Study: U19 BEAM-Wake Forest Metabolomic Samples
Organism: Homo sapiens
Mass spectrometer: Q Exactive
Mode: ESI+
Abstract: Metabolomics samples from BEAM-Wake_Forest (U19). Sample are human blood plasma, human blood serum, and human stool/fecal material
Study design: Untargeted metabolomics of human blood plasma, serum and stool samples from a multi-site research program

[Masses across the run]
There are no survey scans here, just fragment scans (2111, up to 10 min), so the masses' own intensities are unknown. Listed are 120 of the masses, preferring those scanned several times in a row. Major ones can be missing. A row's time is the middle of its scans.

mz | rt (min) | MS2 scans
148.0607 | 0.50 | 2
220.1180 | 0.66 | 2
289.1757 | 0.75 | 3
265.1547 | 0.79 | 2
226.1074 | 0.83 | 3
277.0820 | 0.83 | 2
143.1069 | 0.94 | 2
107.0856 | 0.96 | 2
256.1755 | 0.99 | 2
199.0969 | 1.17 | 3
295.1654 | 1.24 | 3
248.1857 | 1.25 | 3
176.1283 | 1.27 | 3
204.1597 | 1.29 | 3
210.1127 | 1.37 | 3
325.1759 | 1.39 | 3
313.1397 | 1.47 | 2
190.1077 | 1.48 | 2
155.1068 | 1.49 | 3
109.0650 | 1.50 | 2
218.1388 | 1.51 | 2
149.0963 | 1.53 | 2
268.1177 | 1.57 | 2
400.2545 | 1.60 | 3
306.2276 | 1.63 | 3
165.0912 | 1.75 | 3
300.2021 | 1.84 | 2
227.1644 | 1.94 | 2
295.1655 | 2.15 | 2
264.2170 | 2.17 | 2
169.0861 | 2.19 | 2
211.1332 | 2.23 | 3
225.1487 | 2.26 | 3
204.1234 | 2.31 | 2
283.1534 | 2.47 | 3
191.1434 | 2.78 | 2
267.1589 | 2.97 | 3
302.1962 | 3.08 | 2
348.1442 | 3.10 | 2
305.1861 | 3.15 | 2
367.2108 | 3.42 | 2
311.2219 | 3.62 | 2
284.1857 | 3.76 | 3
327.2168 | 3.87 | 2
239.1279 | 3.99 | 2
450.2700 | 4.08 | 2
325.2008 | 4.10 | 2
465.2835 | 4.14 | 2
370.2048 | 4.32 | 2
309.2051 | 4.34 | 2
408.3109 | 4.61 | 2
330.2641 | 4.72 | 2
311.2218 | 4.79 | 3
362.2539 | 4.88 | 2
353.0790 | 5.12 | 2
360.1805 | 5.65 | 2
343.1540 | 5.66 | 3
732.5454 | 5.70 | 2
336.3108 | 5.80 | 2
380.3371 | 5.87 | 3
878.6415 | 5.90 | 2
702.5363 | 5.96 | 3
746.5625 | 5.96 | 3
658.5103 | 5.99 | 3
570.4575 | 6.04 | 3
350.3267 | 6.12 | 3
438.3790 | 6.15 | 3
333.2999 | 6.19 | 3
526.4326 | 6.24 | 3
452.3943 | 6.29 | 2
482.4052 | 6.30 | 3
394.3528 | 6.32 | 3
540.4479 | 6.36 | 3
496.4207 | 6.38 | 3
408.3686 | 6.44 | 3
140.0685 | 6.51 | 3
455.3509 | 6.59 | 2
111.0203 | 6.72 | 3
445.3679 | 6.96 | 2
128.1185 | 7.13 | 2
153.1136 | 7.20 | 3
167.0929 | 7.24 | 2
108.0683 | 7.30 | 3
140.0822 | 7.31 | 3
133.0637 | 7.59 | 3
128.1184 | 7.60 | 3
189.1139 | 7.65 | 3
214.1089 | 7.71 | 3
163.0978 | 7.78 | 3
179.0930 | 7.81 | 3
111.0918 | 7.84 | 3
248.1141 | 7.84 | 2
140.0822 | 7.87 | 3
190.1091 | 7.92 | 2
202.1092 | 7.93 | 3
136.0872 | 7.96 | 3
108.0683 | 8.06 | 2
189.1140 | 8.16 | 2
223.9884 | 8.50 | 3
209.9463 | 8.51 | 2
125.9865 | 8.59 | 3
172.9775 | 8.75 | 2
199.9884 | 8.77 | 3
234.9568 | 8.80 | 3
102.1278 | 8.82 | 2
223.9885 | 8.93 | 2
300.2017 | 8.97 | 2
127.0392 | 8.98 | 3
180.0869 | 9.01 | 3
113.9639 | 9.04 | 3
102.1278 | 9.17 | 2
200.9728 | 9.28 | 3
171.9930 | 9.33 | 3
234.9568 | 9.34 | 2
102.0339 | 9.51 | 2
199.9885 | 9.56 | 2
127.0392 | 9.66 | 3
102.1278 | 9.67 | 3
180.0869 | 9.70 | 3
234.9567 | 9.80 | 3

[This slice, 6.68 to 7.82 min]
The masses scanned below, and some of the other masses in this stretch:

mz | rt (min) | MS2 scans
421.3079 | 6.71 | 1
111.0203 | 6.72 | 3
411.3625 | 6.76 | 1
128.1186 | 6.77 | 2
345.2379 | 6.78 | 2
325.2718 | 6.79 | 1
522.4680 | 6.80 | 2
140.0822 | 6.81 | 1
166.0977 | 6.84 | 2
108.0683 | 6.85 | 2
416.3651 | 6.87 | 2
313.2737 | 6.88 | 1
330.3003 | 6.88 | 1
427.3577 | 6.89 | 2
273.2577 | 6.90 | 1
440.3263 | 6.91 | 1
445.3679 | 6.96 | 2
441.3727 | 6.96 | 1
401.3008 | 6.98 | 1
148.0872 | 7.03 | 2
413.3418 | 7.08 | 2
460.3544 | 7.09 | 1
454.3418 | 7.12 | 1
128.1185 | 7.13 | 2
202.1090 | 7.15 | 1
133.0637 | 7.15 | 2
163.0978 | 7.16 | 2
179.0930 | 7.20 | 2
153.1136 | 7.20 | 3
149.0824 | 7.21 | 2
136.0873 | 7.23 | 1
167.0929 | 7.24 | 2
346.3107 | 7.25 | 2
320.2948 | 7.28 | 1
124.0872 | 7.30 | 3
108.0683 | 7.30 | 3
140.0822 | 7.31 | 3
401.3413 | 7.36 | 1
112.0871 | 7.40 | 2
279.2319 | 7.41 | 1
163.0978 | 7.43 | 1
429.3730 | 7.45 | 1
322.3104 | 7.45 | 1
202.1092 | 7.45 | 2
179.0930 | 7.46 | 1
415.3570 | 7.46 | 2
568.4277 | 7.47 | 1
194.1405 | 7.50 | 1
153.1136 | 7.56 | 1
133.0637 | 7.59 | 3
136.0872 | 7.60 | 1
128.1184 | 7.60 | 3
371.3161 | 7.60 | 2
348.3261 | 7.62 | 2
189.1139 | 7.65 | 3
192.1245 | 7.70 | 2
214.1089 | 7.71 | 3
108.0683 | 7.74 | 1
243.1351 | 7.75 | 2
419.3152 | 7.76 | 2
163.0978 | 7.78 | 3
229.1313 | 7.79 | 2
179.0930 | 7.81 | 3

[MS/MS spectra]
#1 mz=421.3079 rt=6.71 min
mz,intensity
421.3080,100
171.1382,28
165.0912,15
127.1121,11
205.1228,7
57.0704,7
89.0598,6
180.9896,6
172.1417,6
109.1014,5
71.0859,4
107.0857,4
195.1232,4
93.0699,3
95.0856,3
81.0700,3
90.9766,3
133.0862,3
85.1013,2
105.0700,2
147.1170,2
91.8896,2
The ion is C27H42NaO2+. Class: Steroids and steroid derivatives. This ion alone may not settle the call.

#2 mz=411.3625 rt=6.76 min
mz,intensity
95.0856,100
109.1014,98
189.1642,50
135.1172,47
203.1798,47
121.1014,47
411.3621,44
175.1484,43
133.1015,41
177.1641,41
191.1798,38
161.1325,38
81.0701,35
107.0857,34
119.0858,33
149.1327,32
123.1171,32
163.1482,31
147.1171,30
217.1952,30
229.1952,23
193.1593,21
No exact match. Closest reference: Beta-Boswellic acid, CC1CCC2(C)CCC3(C)C(=CCC4C5(C)CCC(O)C(C)(C(=O)O)C5CCC43C)C2C1C ([M+H-H2O]+ 439.3571), shifted by -27.9949 (-CO). That gives C29H47O+. The formula is firmer than the structure.

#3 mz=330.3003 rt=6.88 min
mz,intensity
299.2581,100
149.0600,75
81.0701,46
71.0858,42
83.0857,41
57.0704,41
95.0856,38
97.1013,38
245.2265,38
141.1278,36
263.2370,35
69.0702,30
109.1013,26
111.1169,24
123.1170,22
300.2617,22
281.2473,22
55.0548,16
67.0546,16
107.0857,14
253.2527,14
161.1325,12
The ion is C19H40NO3+.

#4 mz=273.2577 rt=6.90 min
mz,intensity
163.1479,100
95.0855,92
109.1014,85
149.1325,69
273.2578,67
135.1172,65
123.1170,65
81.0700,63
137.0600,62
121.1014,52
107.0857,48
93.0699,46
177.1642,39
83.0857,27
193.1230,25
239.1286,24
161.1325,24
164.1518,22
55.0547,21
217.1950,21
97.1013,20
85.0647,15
The ion is C20H33+.

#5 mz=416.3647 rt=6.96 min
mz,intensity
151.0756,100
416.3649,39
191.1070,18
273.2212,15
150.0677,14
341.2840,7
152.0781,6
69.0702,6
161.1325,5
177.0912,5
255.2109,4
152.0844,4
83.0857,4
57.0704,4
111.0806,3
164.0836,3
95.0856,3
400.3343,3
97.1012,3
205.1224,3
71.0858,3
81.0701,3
By mass alone: 161.1325 C12H17+, 151.0756 C9H11O2+, 69.0702 C5H9+. No formula scored well. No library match.

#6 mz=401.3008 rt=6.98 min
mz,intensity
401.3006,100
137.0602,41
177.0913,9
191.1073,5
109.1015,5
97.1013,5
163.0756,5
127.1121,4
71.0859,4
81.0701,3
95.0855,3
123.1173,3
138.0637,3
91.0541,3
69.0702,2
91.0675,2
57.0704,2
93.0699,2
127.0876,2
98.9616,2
The ion is best explained as C21H41N2O5+.

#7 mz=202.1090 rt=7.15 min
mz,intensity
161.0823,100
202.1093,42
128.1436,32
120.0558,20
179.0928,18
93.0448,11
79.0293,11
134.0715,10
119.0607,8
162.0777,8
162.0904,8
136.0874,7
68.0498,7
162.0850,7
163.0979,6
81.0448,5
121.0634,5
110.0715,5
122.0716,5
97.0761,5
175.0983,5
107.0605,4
The ion is C10H12N5+.

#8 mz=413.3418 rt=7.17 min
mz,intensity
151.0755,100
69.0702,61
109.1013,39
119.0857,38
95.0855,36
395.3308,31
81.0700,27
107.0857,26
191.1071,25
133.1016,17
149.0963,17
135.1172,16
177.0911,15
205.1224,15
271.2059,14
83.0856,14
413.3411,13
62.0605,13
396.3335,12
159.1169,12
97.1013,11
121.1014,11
The ion is C28H45O2+.

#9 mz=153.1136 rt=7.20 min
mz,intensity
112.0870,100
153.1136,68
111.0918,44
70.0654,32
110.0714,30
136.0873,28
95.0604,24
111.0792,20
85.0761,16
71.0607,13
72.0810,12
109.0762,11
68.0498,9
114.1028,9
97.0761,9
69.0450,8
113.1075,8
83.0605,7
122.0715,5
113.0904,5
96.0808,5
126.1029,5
The ion is C7H13N4+.

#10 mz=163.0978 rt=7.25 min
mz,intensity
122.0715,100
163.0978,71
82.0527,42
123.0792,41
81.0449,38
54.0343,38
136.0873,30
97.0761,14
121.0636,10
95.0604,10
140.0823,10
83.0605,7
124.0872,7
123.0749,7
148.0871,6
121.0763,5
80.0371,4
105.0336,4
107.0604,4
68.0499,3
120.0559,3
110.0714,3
The ion is C8H11N4+.

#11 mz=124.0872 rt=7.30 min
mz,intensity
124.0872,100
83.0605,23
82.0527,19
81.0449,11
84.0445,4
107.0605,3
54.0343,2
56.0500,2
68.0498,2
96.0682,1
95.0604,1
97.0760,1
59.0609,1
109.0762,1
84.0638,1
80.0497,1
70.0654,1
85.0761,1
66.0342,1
The ion is C6H10N3+.

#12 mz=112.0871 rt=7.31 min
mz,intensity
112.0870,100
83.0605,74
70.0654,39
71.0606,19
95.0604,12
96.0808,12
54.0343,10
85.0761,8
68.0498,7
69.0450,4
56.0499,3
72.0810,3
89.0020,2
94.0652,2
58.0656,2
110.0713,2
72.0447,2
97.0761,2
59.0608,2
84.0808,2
C5H10N3+; most likely C5H9N3 as [M+H]+. No structure assigned.

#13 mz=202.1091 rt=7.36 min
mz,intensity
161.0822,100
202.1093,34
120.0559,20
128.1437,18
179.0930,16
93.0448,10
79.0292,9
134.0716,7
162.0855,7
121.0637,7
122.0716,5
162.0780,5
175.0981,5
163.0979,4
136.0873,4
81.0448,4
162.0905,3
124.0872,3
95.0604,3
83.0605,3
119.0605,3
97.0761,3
The ion is C10H12N5+.

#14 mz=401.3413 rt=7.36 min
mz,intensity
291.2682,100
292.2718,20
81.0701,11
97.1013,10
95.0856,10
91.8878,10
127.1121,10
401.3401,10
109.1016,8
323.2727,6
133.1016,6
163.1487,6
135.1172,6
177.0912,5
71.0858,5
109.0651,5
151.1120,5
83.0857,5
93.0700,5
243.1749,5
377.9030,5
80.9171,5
The ion is C27H45O2+. Class: Steroids and steroid derivatives.

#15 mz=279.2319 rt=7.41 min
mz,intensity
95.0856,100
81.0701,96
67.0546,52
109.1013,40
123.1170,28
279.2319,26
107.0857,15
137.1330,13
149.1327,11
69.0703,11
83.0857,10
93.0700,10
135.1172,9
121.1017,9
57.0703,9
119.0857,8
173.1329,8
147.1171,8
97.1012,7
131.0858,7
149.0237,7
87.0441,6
The ion is C18H31O2+. Class: Fatty Acyls.

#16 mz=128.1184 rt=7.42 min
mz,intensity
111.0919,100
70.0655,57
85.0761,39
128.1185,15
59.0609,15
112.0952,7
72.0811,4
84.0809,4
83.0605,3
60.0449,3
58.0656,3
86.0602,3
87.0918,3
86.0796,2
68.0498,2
The ion is C6H14N3+.
Possible structures for C6H13N3 [M+H]+ (probability):
  2-(2-methyl-4,5-dihydroimidazol-1-yl)ethanamine, CC1=NCCN1CCN 10%
  something else 90%

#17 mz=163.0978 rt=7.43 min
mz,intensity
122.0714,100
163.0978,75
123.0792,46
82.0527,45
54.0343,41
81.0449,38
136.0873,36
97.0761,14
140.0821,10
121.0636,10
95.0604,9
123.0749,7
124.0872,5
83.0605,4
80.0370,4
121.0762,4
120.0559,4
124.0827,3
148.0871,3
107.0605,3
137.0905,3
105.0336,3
The ion is C8H11N4+.

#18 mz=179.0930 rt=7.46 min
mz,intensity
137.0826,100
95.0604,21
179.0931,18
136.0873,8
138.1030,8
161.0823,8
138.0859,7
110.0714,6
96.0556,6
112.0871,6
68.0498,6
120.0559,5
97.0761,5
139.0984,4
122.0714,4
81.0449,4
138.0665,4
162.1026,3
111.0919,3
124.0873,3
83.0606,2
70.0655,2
The ion is C8H11N4O+.

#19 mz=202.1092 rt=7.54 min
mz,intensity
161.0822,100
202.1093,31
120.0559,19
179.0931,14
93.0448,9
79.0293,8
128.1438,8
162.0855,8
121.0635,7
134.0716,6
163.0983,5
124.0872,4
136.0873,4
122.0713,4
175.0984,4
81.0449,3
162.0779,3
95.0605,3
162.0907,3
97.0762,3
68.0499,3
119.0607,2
The ion is C10H12N5+.

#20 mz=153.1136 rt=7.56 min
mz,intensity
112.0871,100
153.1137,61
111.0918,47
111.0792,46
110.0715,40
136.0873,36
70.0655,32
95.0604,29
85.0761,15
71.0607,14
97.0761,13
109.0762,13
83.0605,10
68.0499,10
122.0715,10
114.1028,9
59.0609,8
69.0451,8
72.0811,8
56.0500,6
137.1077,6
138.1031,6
The ion is C7H13N4+.

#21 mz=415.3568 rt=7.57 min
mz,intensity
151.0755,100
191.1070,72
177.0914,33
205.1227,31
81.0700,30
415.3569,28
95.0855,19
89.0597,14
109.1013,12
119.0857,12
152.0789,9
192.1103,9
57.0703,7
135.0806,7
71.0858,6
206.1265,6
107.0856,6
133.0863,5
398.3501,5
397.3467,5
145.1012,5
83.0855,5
Ion formula probably C28H47O2+. Class: Prenol lipids.

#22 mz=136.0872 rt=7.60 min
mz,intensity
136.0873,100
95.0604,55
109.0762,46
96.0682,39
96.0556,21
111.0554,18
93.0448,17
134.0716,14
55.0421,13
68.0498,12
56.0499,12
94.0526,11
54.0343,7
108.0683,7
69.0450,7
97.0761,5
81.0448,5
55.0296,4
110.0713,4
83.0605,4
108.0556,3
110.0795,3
The ion is C7H10N3+.

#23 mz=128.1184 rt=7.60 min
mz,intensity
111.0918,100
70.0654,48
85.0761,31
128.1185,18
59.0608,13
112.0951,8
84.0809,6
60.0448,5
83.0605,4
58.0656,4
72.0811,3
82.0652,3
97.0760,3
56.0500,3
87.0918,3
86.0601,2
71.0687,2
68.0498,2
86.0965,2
The ion is C6H14N3+.
Possible structures for C6H13N3 [M+H]+ (probability):
  2-(2-methyl-4,5-dihydroimidazol-1-yl)ethanamine, CC1=NCCN1CCN 10%
  something else 90%

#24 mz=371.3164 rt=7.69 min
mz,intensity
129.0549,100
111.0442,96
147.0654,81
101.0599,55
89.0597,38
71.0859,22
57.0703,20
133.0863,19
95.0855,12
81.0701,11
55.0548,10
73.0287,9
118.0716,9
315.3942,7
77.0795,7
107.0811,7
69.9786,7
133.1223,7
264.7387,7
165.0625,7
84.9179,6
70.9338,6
C22H42O4, [M+H]+: Di(2-ethylhexyl) adipate or an isomer (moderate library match). CCCCC(CC)COC(=O)CCCCC(=O)OCC(CC)CCCC. Compound class: Lipids and lipid-like molecules / Fatty Acyls.

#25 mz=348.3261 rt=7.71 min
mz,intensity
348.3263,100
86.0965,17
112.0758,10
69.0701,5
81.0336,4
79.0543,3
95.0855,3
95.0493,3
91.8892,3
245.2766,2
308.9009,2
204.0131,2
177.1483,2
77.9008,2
The ion is C23H42NO+. Class: Piperidines.

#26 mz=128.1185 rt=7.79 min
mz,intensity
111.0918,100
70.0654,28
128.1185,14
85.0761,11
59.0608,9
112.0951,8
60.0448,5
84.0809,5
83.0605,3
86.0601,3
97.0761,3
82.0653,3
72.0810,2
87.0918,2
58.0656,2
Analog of 1-Methylhistamine (Cn1cnc(CCN)c1); mass difference +2.0157, +H2. Formula C6H13N3, [M+H]+. Treat the relationship as a lead only.

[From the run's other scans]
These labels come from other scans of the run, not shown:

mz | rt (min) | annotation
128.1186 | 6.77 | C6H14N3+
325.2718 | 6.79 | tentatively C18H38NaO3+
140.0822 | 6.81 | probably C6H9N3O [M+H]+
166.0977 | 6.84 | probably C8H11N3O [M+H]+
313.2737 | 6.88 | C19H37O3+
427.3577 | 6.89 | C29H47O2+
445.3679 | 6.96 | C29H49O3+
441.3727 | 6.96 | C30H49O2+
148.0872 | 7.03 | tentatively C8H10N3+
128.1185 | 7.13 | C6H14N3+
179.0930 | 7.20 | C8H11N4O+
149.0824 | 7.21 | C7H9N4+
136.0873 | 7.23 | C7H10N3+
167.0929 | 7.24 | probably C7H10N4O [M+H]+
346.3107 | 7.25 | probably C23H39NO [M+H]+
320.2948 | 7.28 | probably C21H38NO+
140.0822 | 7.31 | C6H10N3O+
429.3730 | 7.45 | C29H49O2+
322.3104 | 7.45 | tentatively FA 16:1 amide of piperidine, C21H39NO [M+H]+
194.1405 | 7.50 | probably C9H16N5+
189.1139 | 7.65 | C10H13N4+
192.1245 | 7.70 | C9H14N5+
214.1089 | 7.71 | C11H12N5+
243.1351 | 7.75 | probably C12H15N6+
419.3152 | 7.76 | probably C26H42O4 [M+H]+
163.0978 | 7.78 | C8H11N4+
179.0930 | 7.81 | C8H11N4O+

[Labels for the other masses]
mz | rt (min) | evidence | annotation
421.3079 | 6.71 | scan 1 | probably C27H42NaO2+
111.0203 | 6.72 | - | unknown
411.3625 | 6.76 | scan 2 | C29H47O+
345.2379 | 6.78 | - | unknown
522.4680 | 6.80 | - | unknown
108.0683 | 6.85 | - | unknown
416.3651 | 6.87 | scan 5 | unknown
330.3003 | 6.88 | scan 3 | C19H40NO3+
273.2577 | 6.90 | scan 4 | C20H33+
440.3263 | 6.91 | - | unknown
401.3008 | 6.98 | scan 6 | C21H41N2O5+
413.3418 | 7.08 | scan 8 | C28H45O2+
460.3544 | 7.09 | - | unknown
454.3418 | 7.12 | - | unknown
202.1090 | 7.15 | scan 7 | C10H12N5+
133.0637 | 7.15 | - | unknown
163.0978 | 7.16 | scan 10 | C8H11N4+
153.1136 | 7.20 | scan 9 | C7H13N4+
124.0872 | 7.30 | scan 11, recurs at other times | C6H10N3+ (perhaps background, or a peak's tail)
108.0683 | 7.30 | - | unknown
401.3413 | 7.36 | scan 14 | C27H45O2+
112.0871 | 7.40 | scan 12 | probably C5H9N3 [M+H]+
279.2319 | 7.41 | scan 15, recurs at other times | C18H31O2+ (perhaps background, or a peak's tail)
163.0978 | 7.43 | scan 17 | C8H11N4+
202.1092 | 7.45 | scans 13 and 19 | C10H12N5+
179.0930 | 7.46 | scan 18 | C8H11N4O+
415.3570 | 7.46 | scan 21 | tentatively C28H47O2+
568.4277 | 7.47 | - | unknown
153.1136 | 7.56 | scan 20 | C7H13N4+
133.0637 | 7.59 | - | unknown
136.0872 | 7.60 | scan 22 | C7H10N3+
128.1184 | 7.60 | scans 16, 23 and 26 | probably C6H13N3 [M+H]+
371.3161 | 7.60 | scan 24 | tentatively Di(2-ethylhexyl) adipate or an isomer, C22H42O4 [M+H]+, usually a lab contaminant
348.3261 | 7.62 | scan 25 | C23H42NO+
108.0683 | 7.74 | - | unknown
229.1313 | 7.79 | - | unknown